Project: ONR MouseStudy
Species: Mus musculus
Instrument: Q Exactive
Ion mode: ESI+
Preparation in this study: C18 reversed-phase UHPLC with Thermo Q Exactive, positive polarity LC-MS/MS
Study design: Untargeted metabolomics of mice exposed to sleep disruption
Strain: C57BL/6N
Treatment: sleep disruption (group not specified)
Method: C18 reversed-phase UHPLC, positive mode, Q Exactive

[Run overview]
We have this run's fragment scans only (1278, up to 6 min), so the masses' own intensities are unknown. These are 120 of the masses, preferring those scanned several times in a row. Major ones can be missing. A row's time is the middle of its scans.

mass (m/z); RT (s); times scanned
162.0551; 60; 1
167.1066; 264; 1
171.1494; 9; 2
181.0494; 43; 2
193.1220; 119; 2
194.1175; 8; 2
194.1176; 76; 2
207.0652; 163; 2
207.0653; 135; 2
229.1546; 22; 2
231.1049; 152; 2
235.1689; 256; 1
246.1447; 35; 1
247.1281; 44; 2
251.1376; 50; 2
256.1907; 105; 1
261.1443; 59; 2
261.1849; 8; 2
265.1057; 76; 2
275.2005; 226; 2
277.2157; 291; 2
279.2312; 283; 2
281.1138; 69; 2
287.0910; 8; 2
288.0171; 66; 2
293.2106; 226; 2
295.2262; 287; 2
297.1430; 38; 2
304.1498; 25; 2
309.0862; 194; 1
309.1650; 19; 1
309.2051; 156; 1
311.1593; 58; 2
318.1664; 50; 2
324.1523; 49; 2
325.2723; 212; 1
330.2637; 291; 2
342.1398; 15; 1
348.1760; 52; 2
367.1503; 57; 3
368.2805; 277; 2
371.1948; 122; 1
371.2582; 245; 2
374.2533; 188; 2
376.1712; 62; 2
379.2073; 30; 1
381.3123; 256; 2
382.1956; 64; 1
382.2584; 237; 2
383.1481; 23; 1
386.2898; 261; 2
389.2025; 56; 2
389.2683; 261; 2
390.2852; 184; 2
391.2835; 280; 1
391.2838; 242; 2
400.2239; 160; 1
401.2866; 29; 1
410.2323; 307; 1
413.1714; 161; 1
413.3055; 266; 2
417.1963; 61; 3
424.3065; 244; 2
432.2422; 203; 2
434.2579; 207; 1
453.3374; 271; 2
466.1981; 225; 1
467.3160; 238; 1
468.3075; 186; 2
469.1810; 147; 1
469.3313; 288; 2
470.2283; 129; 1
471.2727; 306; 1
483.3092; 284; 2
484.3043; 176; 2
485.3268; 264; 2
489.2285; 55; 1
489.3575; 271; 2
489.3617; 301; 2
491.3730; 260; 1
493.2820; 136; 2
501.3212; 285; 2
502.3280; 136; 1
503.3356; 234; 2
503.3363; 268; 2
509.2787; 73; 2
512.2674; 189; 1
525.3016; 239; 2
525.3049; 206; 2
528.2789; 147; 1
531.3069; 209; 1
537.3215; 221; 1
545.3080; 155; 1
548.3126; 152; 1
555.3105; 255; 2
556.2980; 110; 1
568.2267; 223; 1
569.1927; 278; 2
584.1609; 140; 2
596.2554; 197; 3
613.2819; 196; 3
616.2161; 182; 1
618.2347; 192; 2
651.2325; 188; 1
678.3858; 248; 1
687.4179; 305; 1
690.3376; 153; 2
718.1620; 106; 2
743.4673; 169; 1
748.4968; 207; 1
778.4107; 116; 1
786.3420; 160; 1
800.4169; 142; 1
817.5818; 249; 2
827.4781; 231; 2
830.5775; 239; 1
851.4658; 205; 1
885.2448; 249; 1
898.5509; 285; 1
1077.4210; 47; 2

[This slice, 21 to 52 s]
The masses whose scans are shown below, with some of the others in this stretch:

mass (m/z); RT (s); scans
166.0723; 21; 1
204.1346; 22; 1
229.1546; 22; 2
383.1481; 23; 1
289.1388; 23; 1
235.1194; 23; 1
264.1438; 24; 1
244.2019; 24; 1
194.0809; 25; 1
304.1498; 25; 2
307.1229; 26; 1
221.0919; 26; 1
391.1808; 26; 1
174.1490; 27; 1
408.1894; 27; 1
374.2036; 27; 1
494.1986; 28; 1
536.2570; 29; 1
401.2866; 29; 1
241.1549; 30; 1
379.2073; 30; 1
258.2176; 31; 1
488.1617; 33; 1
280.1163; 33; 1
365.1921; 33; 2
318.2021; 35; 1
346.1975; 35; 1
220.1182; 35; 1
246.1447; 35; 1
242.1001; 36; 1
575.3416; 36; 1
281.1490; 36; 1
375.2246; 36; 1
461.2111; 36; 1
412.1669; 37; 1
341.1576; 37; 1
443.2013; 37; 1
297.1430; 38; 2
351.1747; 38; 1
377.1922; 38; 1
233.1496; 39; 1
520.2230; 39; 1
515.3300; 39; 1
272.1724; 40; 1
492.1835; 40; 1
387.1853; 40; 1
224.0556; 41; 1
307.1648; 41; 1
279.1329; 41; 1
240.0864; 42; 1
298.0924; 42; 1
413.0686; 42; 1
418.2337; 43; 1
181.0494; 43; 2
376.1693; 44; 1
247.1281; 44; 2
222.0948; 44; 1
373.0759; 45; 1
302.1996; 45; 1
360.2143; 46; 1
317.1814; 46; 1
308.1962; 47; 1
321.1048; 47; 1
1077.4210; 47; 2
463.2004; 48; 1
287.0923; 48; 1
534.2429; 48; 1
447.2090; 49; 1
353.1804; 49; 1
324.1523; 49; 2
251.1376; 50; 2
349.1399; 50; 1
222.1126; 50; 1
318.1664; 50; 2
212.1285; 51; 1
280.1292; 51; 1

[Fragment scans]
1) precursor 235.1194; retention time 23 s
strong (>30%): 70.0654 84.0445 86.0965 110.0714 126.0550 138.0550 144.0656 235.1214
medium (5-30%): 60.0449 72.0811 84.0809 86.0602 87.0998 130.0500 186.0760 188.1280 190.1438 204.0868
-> Small ions: 86.0965 C5H12N+, 86.0602 C4H8NO+, 84.0809 C5H10N+, 84.0445 C4H6NO+, 72.0811 C4H10N+, 70.0654 C4H8N+, 60.0449 C2H6NO+. Possible markers: 86.0965 (leucine or isoleucine immonium), 84.0809 (lysine or pipecolate immonium), 84.0445 (glutamate or glutamine fragment).

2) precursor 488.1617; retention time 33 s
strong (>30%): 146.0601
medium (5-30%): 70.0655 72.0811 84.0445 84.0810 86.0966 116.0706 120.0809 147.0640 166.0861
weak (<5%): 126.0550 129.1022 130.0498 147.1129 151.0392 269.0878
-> Small ions: 120.0809 C8H10N+, 116.0706 C5H10NO2+, 86.0966 C5H12N+, 84.0810 C5H10N+, 84.0445 C4H6NO+, 72.0811 C4H10N+, 70.0655 C4H8N+.

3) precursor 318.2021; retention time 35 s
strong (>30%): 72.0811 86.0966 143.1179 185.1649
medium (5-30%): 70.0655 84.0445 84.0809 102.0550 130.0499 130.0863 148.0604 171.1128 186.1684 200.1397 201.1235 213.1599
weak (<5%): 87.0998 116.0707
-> Ion C14H28N3O5+, likely [M+H]+ of C14H27N3O5; structure open. A better scan would help confirm this. Estimated probability 0.91.
Peaks: 213.1599: C11H21N2O2+ | 201.1235: C9H17N2O3+ | 200.1397: C9H18N3O2+ | 185.1649: C10H21N2O+ | 171.1128: C8H15N2O2+ | 148.0604: C5H10NO4+ | 143.1179: C7H15N2O+ | 130.0863: C6H12NO2+ | 130.0499: C5H8NO3+ | 116.0707: C5H10NO2+ | 102.0550: C4H8NO2+ | 86.0966: C5H12N+ | 84.0809: C5H10N+ | 84.0445: C4H6NO+ | 72.0811: C4H10N+ | 70.0655: C4H8N+

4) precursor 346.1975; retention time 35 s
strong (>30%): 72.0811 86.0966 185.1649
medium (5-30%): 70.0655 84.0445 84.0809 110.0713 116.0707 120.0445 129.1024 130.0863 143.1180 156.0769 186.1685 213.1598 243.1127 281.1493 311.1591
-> Ion C15H28N3O6+, likely [M+H]+ of C15H27N3O6; structure open. Estimated probability 0.94.
Peaks: 311.1591: C15H23N2O5+ loss of H2O + NH3 | 281.1493: C14H21N2O4+ | 243.1127: C14H15N2O2+ | 213.1598: C11H21N2O2+ | 185.1649: C10H21N2O+ | 156.0769: C6H10N3O2+ | 143.1180: C7H15N2O+ | 130.0863: C6H12NO2+ | 129.1024: C6H13N2O+ | 120.0445: C7H6NO+ | 116.0707: C5H10NO2+ | 110.0713: C5H8N3+ | 86.0966: C5H12N+ | 84.0809: C5H10N+ | 84.0445: C4H6NO+ | 72.0811: C4H10N+ | 70.0655: C4H8N+
Ranked candidates for C15H27N3O6 [M+H]+: Val-Leu-Asp, CC(C)CC(NC(=O)C(N)C(C)C)C(=O)NC(CC(=O)O)C(=O)O (0.11) | Val-Ile-Asp, CCC(C)C(NC(=O)C(N)C(C)C)C(=O)NC(CC(=O)O)C(=O)O (0.05) | Leu-Val-Asp, CC(C)CC(N)C(=O)NC(C(=O)NC(CC(=O)O)C(=O)O)C(C)C (0.03) | something else (0.81)

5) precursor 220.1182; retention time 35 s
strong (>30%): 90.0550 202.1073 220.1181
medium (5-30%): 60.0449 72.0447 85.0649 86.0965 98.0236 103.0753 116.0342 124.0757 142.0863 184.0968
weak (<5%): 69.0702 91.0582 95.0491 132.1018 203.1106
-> pantothenic acid, C9H17NO5, [M+H]+, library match (level 2). SMILES OCC(C)(C)C(O)C(=O)NCCC(=O)O.
Peaks: 220.1181: precursor | 202.1073: C9H16NO4+ loss of H2O | 184.0968: C9H14NO3+ loss of 2 H2O | 142.0863: C7H12NO2+ loss of C2H6O3 | 124.0757: C7H10NO+ | 116.0342: C4H6NO3+ (piece *C(=O)NCCC(=O)O) | 103.0753: C5H11O2+ (piece *C(O)C(C)(C)CO) | 98.0236: C4H4NO2+ | 95.0491: C6H7O+ | 90.0550: C3H8NO2+ | 86.0965: C5H12N+ | 85.0649: C5H9O+ | 72.0447: C3H6NO+ | 69.0702: C5H9+

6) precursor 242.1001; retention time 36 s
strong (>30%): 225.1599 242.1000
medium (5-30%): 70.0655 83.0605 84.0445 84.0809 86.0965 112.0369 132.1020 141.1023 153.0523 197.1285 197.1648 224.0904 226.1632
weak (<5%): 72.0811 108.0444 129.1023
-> Appears at about the same time as scan 5, and together they fit one molecule, C9H17NO5, as [M+H]+ there and [M+Na]+ here. The ion is then C9H17NNaO5+.

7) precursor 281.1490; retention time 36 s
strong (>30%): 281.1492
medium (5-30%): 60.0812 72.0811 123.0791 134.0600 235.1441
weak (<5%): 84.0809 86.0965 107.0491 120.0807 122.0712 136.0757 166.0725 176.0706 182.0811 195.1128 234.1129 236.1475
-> The ion is C14H21N2O4+. Estimated probability 0.98. Likely class: Carboxylic acids and derivatives.
Peaks: 281.1492: precursor | 235.1441: C13H19N2O2+ loss of CH2O2 | 234.1129: C13H16NO3+ loss of CH5NO | 195.1128: C10H15N2O2+ loss of C4H6O2 | 182.0811: C9H12NO3+ loss of C5H9NO | 176.0706: C10H10NO2+ | 136.0757: C8H10NO+ | 134.0600: C8H8NO+ | 120.0807: C8H10N+ | 107.0491: C7H7O+ | 86.0965: C5H12N+ | 84.0809: C5H10N+ | 72.0811: C4H10N+ | 60.0812: C3H10N+

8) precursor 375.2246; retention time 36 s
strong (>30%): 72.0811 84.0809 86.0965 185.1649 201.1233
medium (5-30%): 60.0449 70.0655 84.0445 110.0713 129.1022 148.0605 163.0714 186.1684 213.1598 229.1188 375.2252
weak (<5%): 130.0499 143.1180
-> Ion C16H31N4O6+, likely [M+H]+ of C16H30N4O6; structure open. Estimated probability 0.97. Likely class: Polypeptides.
Peaks: 375.2252: precursor | 229.1188: C10H17N2O4+ | 213.1598: C11H21N2O2+ | 201.1233: C9H17N2O3+ | 185.1649: C10H21N2O+ | 163.0714: C5H11N2O4+ | 148.0605: C5H10NO4+ | 143.1180: C7H15N2O+ | 130.0499: C5H8NO3+ | 129.1022: C6H13N2O+ | 110.0713: C5H8N3+ | 86.0965: C5H12N+ | 84.0809: C5H10N+ | 84.0445: C4H6NO+ | 72.0811: C4H10N+ | 70.0655: C4H8N+ | 60.0449: C2H6NO+

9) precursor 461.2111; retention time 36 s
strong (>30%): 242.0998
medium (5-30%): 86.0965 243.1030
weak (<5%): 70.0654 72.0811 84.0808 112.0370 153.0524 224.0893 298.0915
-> Comes out with scan 5, and together they fit one molecule, C9H17NO5, as [M+H]+ there and [2M+Na]+ here. So this ion is probably C18H34N2NaO10+.
Peaks: 242.0998: C9H17NNaO5+ | 112.0370: C3H7NNaO2+ | 86.0965: C5H12N+ | 72.0811: C4H10N+ | 70.0654: C4H8N+

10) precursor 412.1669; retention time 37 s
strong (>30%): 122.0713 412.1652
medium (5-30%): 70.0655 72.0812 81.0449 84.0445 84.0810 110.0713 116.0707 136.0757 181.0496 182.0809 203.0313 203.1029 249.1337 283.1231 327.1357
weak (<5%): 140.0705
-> Small ions: 116.0707 C5H10NO2+, 84.0810 C5H10N+, 84.0445 C4H6NO+, 81.0449 C4H5N2+, 72.0812 C4H10N+, 70.0655 C4H8N+.

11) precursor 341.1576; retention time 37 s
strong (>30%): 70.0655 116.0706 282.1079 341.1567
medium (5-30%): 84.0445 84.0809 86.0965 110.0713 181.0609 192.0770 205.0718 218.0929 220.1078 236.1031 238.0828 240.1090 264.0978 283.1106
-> Small ions: 116.0706 C5H10NO2+, 86.0965 C5H12N+, 84.0809 C5H10N+, 84.0445 C4H6NO+, 70.0655 C4H8N+. Possible markers: 70.0655 (proline immonium).

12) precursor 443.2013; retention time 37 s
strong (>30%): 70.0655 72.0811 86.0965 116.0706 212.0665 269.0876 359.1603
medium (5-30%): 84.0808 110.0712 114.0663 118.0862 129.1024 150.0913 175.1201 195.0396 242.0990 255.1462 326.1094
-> Tentative composition C18H32N2NaO9+. Another ion of the same compound would help confirm this. Estimated probability 0.64.
Peaks: 326.1094: C12H19N2NaO7+• | 269.0876: C9H17O9+ | 255.1462: C13H21NO4+• | 242.0990: C9H17NNaO5+ | 195.0396: C8H7N2O4+ | 175.1201: C9H16N2Na+ | 150.0913: C9H12NO+ | 129.1024: C6H13N2O+ | 118.0862: C5H12NO2+ | 116.0706: C5H10NO2+ | 86.0965: C5H12N+ | 84.0808: C5H10N+ | 72.0811: C4H10N+ | 70.0655: C4H8N+

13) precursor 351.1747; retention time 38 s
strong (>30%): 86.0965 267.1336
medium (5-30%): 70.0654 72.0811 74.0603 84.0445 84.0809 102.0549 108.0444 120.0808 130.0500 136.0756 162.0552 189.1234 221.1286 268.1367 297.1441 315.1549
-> Ion C14H27N2O8+, likely [M+H]+ of C14H26N2O8; structure open. Estimated probability 0.84. Likely class: Carboxylic acids and derivatives.
Peaks: 315.1549: C14H23N2O6+ loss of 2 H2O | 297.1441: C14H21N2O5+ loss of 3 H2O | 267.1336: C13H19N2O4+ | 221.1286: C12H17N2O2+ | 189.1234: C8H17N2O3+ | 162.0552: C9H8NO2+ | 136.0756: C8H10NO+ | 130.0500: C5H8NO3+ | 120.0808: C8H10N+ | 108.0444: C6H6NO+ | 102.0549: C4H8NO2+ | 86.0965: C5H12N+ | 84.0809: C5H10N+ | 84.0445: C4H6NO+ | 74.0603: C3H8NO+ | 72.0811: C4H10N+ | 70.0654: C4H8N+
Ranked candidates for C14H26N2O8 [M+H]+: CC(C)CC(NC(=O)CNCC(=O)C(O)C(O)C(O)CO)C(=O)O (in silico) (0.10) | CCC(C)C(NC(=O)CNCC(=O)C(O)C(O)C(O)CO)C(=O)O (in silico) (0.03) | something else (0.87)

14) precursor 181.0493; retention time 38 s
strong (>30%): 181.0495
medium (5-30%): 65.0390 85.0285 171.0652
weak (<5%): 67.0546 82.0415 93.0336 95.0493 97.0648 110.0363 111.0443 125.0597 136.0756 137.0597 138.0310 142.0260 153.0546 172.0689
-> [M+H-H2O]+ of C9H10O5; best candidate, uncertain: Syringic acid, COc1cc(C(=O)O)cc(OC)c1O. Estimated probability 0.59.
Peaks: 181.0495: precursor | 153.0546: C8H9O3+ loss of CO | 142.0260: C6H6O4+• | 138.0310: C7H6O3+• | 137.0597: C8H9O2+ loss of CO2 | 125.0597: C7H9O2+ loss of C2O2 | 111.0443: C6H7O2+ loss of C3H2O2 | 110.0363: C6H6O2+• | 97.0648: C6H9O+ loss of C3O3 | 95.0493: C6H7O+ loss of C3H2O3 | 93.0336: C6H5O+ loss of C3H4O3 | 85.0285: C4H5O2+ loss of C5H4O2 | 67.0546: C5H7+ | 65.0390: C5H5+
Ranked candidates for C9H10O5 [M+H-H2O]+: Syringic acid, COc1cc(C(=O)O)cc(OC)c1O (0.59) | 3-Hydroxy-4,5-dimethoxybenzoic acid, COc1cc(C(=O)O)cc(O)c1OC (0.03) | something else (0.38)

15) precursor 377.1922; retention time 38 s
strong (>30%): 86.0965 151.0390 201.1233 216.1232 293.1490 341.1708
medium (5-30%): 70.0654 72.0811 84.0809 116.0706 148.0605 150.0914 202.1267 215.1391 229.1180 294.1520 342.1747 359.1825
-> Ion C16H29N2O8+, likely [M+H]+ of C16H28N2O8; structure open. Estimated probability 0.91. Likely class: Carboxylic acids and derivatives.
Peaks: 359.1825: C16H27N2O7+ loss of H2O | 341.1708: C16H25N2O6+ loss of 2 H2O | 293.1490: C15H21N2O4+ | 229.1180: C10H17N2O4+ | 216.1232: C10H18NO4+ | 215.1391: C10H19N2O3+ | 201.1233: C9H17N2O3+ | 151.0390: C8H7O3+ | 150.0914: C9H12NO+ | 148.0605: C5H10NO4+ | 116.0706: C5H10NO2+ | 86.0965: C5H12N+ | 84.0809: C5H10N+ | 72.0811: C4H10N+ | 70.0654: C4H8N+

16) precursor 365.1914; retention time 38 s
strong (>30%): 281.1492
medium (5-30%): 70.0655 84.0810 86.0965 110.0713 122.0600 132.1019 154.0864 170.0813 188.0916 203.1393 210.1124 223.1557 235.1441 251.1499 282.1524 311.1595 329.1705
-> Ion C15H29N2O8+, likely [M+H]+ of C15H28N2O8; structure open. Estimated probability 0.80.
Peaks: 329.1705: C15H25N2O6+ loss of 2 H2O | 311.1595: C15H23N2O5+ loss of 3 H2O | 281.1492: C14H21N2O4+ | 251.1499: C11H23O6+ | 235.1441: C13H19N2O2+ | 223.1557: C13H21NO2+• | 203.1393: C9H19N2O3+ | 188.0916: C8H14NO4+ | 170.0813: C8H12NO3+ | 154.0864: C8H12NO2+ | 132.1019: C6H14NO2+ | 122.0600: C7H8NO+ | 86.0965: C5H12N+ | 84.0810: C5H10N+ | 70.0655: C4H8N+

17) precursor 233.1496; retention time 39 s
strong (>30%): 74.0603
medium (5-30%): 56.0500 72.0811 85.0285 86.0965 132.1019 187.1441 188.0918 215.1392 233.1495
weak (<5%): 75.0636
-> Ion C10H21N2O4+, likely [M+H]+ of C10H20N2O4; structure open. Estimated probability 0.98.
Peaks: 233.1495: precursor | 215.1392: C10H19N2O3+ loss of H2O | 188.0918: C8H14NO4+ loss of C2H7N | 187.1441: C9H19N2O2+ loss of CH2O2 | 132.1019: C6H14NO2+ | 86.0965: C5H12N+ | 85.0285: C4H5O2+ | 74.0603: C3H8NO+ | 72.0811: C4H10N+ | 56.0500: C3H6N+

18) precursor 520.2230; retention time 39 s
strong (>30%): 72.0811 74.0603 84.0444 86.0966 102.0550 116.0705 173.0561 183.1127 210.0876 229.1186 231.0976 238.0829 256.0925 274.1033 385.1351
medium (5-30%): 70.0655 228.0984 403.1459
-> Ion C20H34N5O11+, likely [M+H]+ of C20H33N5O11; structure open. Estimated probability 0.98. Likely class: Polypeptides.
Peaks: 403.1459: C15H23N4O9+ | 385.1351: C15H21N4O8+ | 274.1033: C10H16N3O6+ | 256.0925: C10H14N3O5+ | 238.0829: C10H12N3O4+ | 231.0976: C9H15N2O5+ | 229.1186: C10H17N2O4+ | 228.0984: C9H14N3O4+ | 210.0876: C9H12N3O3+ | 183.1127: C9H15N2O2+ | 173.0561: C6H9N2O4+ | 116.0705: C5H10NO2+ | 102.0550: C4H8NO2+ | 86.0966: C5H12N+ | 84.0444: C4H6NO+ | 74.0603: C3H8NO+ | 72.0811: C4H10N+ | 70.0655: C4H8N+
Ranked candidates for C20H33N5O11 [M+H]+: CC(C)C(NC(=O)C(CCC(=O)O)NC(=O)C(NC(=O)CNC(=O)C(N)CC(=O)O)C(C)O)C(=O)O (in silico) (0.18) | something else (0.82)

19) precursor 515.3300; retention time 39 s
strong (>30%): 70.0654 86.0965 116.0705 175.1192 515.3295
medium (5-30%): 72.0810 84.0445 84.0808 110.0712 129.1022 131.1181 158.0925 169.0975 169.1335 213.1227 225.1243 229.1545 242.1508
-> Tentative composition C22H43N8O6+. Estimated probability 0.52.
Peaks: 515.3295: precursor | 242.1508: C11H20N3O3+ | 229.1545: C11H21N2O3+ | 225.1243: C11H17N2O3+ | 213.1227: C10H17N2O3+ | 175.1192: C6H15N4O2+ | 169.1335: C9H17N2O+ | 169.0975: C8H13N2O2+ | 158.0925: C6H12N3O2+ | 131.1181: C6H15N2O+ | 129.1022: C6H13N2O+ | 116.0705: C5H10NO2+ | 110.0712: C5H8N3+ | 86.0965: C5H12N+ | 84.0808: C5H10N+ | 84.0445: C4H6NO+ | 72.0810: C4H10N+ | 70.0654: C4H8N+

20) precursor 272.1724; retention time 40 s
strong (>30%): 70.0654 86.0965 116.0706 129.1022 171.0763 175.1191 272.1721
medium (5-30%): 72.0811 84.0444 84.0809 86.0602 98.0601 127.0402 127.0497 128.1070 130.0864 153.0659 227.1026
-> Ion C11H22N5O3+, likely [M+H]+ of C11H21N5O3; structure open. Estimated probability 0.93. Likely class: Carboxylic acids and derivatives.
Peaks: 272.1721: precursor | 175.1191: C6H15N4O2+ loss of C5H7NO | 171.0763: C7H11N2O3+ | 153.0659: C7H9N2O2+ | 130.0864: C6H12NO2+ | 129.1022: C6H13N2O+ | 128.1070: C7H14NO+ | 127.0497: C5H7N2O2+ | 116.0706: C5H10NO2+ | 98.0601: C5H8NO+ | 86.0965: C5H12N+ | 86.0602: C4H8NO+ | 84.0809: C5H10N+ | 84.0444: C4H6NO+ | 72.0811: C4H10N+ | 70.0654: C4H8N+

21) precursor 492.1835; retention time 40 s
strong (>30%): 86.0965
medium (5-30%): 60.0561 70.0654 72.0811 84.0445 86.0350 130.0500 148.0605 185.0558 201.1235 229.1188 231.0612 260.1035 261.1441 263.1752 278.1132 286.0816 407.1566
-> Small ions: 130.0500 C5H8NO3+, 86.0965 C5H12N+, 84.0445 C4H6NO+, 72.0811 C4H10N+, 70.0654 C4H8N+. Possible markers: 86.0965 (leucine or isoleucine immonium). Ranked ion formulas (unconfirmed): C19H30N3O12+, score 0.13.

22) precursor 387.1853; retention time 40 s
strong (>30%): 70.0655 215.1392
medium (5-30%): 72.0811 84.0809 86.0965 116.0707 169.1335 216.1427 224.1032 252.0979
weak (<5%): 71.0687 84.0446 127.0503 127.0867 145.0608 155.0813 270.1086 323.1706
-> Ion C16H27N4O7+, likely [M+H]+ of C16H26N4O7; structure open. Estimated probability 0.98. Likely class: Polypeptides.
Peaks: 323.1706: C15H23N4O4+ loss of CH2O2 + H2O | 270.1086: C11H16N3O5+ | 252.0979: C11H14N3O4+ | 224.1032: C10H14N3O3+ | 215.1392: C10H19N2O3+ | 169.1335: C9H17N2O+ | 145.0608: C5H9N2O3+ | 127.0867: C6H11N2O+ | 116.0707: C5H10NO2+ | 86.0965: C5H12N+ | 84.0809: C5H10N+ | 84.0446: C4H6NO+ | 72.0811: C4H10N+ | 70.0655: C4H8N+
Ranked candidates for C16H26N4O7 [M+H]+: CC(C)C(NC(=O)C1CCCN1C(=O)CNC(=O)C(N)CC(=O)O)C(=O)O (in silico) (0.19) | something else (0.81)

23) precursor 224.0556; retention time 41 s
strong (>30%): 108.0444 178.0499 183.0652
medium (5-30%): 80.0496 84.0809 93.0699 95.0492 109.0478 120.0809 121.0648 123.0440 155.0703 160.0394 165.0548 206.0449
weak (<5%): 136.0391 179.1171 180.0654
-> Ion C10H10NO5+, likely [M+H]+ of C10H9NO5; structure open. Estimated probability 0.72.
Peaks: 206.0449: C10H8NO4+ loss of H2O | 178.0499: C9H8NO3+ loss of CH2O2 | 165.0548: C9H9O3+ loss of CHNO2 | 160.0394: C9H6NO2+ loss of CH2O2 + H2O | 136.0391: C7H6NO2+ loss of C3H4O3 | 123.0440: C7H7O2+ | 121.0648: C8H9O+ | 108.0444: C6H6NO+ | 95.0492: C6H7O+ | 93.0699: C7H9+ | 80.0496: C5H6N+
Ranked candidates for C10H9NO5 [M+H]+: O=Cc1ccc2n1C(CC(=O)O)C(=O)OC2 (in silico) (0.09) | O=C1C=CC(=NC(CC(=O)O)C(=O)O)C=C1 (in silico) (0.04) | something else (0.87)

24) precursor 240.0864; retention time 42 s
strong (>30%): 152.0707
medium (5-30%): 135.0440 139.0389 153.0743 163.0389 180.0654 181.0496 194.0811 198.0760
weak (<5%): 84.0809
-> Neutral formula C11H13NO5 ([M+H]+); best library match N-Acetyl-3-hydroxy-L-tyrosine, SMILES CC(=O)NC(Cc1ccc(O)c(O)c1)C(=O)O.
Peaks: 198.0760: C9H12NO4+ loss of C2H2O | 194.0811: C10H12NO3+ loss of CH2O2 | 181.0496: C9H9O4+ (piece *C(Cc1ccc(O)c(O)c1)C(=O)O) | 180.0654: C9H10NO3+ loss of C2H4O2 | 163.0389: C9H7O3+ loss of C2H7NO2 | 152.0707: C8H10NO2+ loss of C3H4O3 | 139.0389: C7H7O3+ | 135.0440: C8H7O2+ | 84.0809: C5H10N+

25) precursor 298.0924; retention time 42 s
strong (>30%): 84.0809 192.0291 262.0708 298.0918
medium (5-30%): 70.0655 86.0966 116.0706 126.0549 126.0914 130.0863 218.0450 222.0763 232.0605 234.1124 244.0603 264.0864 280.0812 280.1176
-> Ion C13H16NO7+, likely [M+H]+ of C13H15NO7; structure open. Estimated probability 0.85.
Peaks: 298.0918: precursor | 280.0812: C13H14NO6+ loss of H2O | 262.0708: C13H12NO5+ loss of 2 H2O | 244.0603: C13H10NO4+ loss of 3 H2O | 232.0605: C12H10NO4+ | 222.0763: C11H12NO4+ loss of C2H4O3 | 218.0450: C11H8NO4+ | 192.0291: C9H6NO4+ | 130.0863: C6H12NO2+ | 126.0914: C7H12NO+ | 126.0549: C6H8NO2+ | 116.0706: C5H10NO2+ | 86.0966: C5H12N+ | 84.0809: C5H10N+ | 70.0655: C4H8N+

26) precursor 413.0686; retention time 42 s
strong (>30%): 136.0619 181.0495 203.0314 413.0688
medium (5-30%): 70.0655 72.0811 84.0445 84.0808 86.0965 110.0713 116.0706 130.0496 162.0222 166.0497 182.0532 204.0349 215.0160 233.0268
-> Small ions: 130.0496 C5H8NO3+, 116.0706 C5H10NO2+, 86.0965 C5H12N+, 84.0808 C5H10N+, 84.0445 C4H6NO+, 72.0811 C4H10N+, 70.0655 C4H8N+. Possible markers: 70.0655 (proline immonium).

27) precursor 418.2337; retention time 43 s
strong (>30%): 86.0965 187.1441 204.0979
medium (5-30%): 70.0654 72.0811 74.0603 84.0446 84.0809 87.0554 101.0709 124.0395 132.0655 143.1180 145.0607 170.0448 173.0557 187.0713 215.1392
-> Small ions: 173.0557 C6H9N2O4+, 145.0607 C5H9N2O3+, 132.0655 C5H10NO3+, 101.0709 C4H9N2O+, 87.0554 C3H7N2O+, 86.0965 C5H12N+, 84.0809 C5H10N+, 84.0446 C4H6NO+, 74.0603 C3H8NO+, 72.0811 C4H10N+, 70.0654 C4H8N+. Possible markers: 86.0965 (leucine or isoleucine immonium). Ranked ion formulas (unconfirmed): C22H32N3O5+, score 0.26.

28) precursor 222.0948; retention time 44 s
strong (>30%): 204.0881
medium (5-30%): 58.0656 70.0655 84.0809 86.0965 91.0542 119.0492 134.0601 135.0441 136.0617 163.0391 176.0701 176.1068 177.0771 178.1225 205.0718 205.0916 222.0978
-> Small ions: 91.0542 C7H7+, 84.0809 C5H10N+, 70.0655 C4H8N+, 58.0656 C3H8N+.

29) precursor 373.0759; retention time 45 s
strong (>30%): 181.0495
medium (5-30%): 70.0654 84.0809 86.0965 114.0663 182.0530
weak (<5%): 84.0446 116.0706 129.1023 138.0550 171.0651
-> The ion is C14H14N4NaO7+. Another ion of the same compound would help confirm this. Estimated probability 0.90.
Peaks: 114.0663: C4H8N3O+ | 84.0809: C5H10N+ | 70.0654: C4H8N+

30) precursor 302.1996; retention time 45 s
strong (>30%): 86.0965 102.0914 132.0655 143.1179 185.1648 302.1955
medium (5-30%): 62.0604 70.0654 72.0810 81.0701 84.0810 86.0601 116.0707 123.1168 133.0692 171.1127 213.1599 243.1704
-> Small ions: 123.1168 C9H15+, 86.0965 C5H12N+, 86.0601 C4H8NO+, 84.0810 C5H10N+, 81.0701 C6H9+, 72.0810 C4H10N+, 70.0654 C4H8N+, 62.0604 C2H8NO+. Possible markers: 86.0965 (leucine or isoleucine immonium).

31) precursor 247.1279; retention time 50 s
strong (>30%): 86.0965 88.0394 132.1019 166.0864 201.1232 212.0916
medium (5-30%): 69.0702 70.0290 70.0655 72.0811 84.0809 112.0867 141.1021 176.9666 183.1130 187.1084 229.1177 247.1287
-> Ion C10H19N2O5+, likely [M+H]+ of C10H18N2O5; structure open. Estimated probability 0.99. Likely class: Carboxylic acids and derivatives.
Peaks: 247.1287: precursor | 229.1177: C10H17N2O4+ loss of H2O | 212.0916: C10H14NO4+ loss of H2O + NH3 | 201.1232: C9H17N2O3+ loss of CH2O2 | 187.1084: C8H15N2O3+ loss of C2H4O2 | 183.1130: C9H15N2O2+ loss of CH2O2 + H2O | 166.0864: C9H12NO2+ | 141.1021: C7H13N2O+ | 132.1019: C6H14NO2+ | 88.0394: C3H6NO2+ | 86.0965: C5H12N+ | 84.0809: C5H10N+ | 72.0811: C4H10N+ | 70.0655: C4H8N+ | 70.0290: C3H4NO+ | 69.0702: C5H9+

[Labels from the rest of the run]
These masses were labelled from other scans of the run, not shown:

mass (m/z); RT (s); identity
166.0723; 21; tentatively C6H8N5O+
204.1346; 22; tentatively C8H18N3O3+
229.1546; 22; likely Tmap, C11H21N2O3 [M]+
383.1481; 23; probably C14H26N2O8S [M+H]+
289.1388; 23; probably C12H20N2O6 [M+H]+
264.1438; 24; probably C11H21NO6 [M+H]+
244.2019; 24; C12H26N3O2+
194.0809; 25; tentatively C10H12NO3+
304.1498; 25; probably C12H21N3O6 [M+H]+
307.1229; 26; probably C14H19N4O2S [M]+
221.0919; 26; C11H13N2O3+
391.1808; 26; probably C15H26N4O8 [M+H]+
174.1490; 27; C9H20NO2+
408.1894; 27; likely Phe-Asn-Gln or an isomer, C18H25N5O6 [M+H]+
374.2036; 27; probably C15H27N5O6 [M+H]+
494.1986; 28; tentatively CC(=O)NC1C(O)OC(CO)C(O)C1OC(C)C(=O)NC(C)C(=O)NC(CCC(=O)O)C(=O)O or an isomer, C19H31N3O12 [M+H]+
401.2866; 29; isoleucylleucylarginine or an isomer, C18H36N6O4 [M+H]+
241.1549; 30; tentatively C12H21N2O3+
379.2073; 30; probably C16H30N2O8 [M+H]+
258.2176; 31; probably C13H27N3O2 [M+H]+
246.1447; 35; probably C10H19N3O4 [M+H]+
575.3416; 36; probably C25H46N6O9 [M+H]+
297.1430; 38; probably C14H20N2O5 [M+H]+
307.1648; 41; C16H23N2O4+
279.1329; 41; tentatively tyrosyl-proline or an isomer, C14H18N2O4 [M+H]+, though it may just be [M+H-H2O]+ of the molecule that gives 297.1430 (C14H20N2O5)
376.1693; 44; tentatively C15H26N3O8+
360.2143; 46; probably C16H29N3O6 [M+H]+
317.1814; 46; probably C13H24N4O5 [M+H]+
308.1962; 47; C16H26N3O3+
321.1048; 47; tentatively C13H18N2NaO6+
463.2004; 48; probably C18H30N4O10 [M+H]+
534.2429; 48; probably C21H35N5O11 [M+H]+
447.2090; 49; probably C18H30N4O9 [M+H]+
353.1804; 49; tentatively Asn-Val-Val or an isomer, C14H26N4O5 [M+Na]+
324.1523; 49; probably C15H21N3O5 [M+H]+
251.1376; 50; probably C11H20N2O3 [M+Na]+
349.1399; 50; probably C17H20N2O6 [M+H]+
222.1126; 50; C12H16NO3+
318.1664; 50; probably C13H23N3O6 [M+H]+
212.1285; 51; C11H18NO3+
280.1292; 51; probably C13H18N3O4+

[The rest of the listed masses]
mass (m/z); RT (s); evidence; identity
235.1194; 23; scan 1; unassigned
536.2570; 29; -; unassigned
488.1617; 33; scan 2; unassigned
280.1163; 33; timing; probably [M+H-NH3]+ of the molecule that gives 297.1430 (C14H20N2O5)
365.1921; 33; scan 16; probably C15H28N2O8 [M+H]+
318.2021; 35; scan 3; probably C14H27N3O5 [M+H]+
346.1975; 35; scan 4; probably C15H27N3O6 [M+H]+
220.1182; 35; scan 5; putatively pantothenic acid, C9H17NO5 [M+H]+
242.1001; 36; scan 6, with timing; probably [M+Na]+ of the molecule that gives 220.1182 (putatively pantothenic acid)
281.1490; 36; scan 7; C14H21N2O4+
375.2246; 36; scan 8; probably C16H30N4O6 [M+H]+
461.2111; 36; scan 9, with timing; probably [2M+Na]+ of the molecule that gives 220.1182 (putatively pantothenic acid)
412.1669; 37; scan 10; unassigned
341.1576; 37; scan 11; unassigned
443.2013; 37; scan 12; tentatively C18H32N2NaO9+
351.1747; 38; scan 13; probably C14H26N2O8 [M+H]+
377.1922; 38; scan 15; probably C16H28N2O8 [M+H]+
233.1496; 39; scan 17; probably C10H20N2O4 [M+H]+
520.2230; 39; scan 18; probably C20H33N5O11 [M+H]+
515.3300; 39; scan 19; tentatively C22H43N8O6+
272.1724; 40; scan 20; probably C11H21N5O3 [M+H]+
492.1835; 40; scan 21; unassigned
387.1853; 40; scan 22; probably C16H26N4O7 [M+H]+
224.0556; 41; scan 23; probably C10H9NO5 [M+H]+
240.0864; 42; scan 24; putatively N-Acetyl-3-hydroxy-L-tyrosine, C11H13NO5 [M+H]+
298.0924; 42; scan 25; probably C13H15NO7 [M+H]+
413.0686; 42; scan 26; unassigned
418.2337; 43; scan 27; unassigned
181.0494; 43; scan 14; tentatively Syringic acid, C9H10O5 [M+H-H2O]+
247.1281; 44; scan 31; probably C10H18N2O5 [M+H]+
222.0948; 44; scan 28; unassigned
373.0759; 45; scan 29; probably C14H14N4NaO7+
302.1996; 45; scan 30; unassigned
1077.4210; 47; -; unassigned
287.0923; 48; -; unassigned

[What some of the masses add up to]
- At 35 s, 3 masses probably come from one molecule, putatively pantothenic acid (C9H17NO5): 220.1182 [M+H]+, 242.1001 [M+Na]+ and 461.2111 [2M+Na]+.
- At 38 s, 2 masses probably come from one molecule, C14H20N2O5: 297.1430 [M+H]+ and 280.1163 [M+H-NH3]+.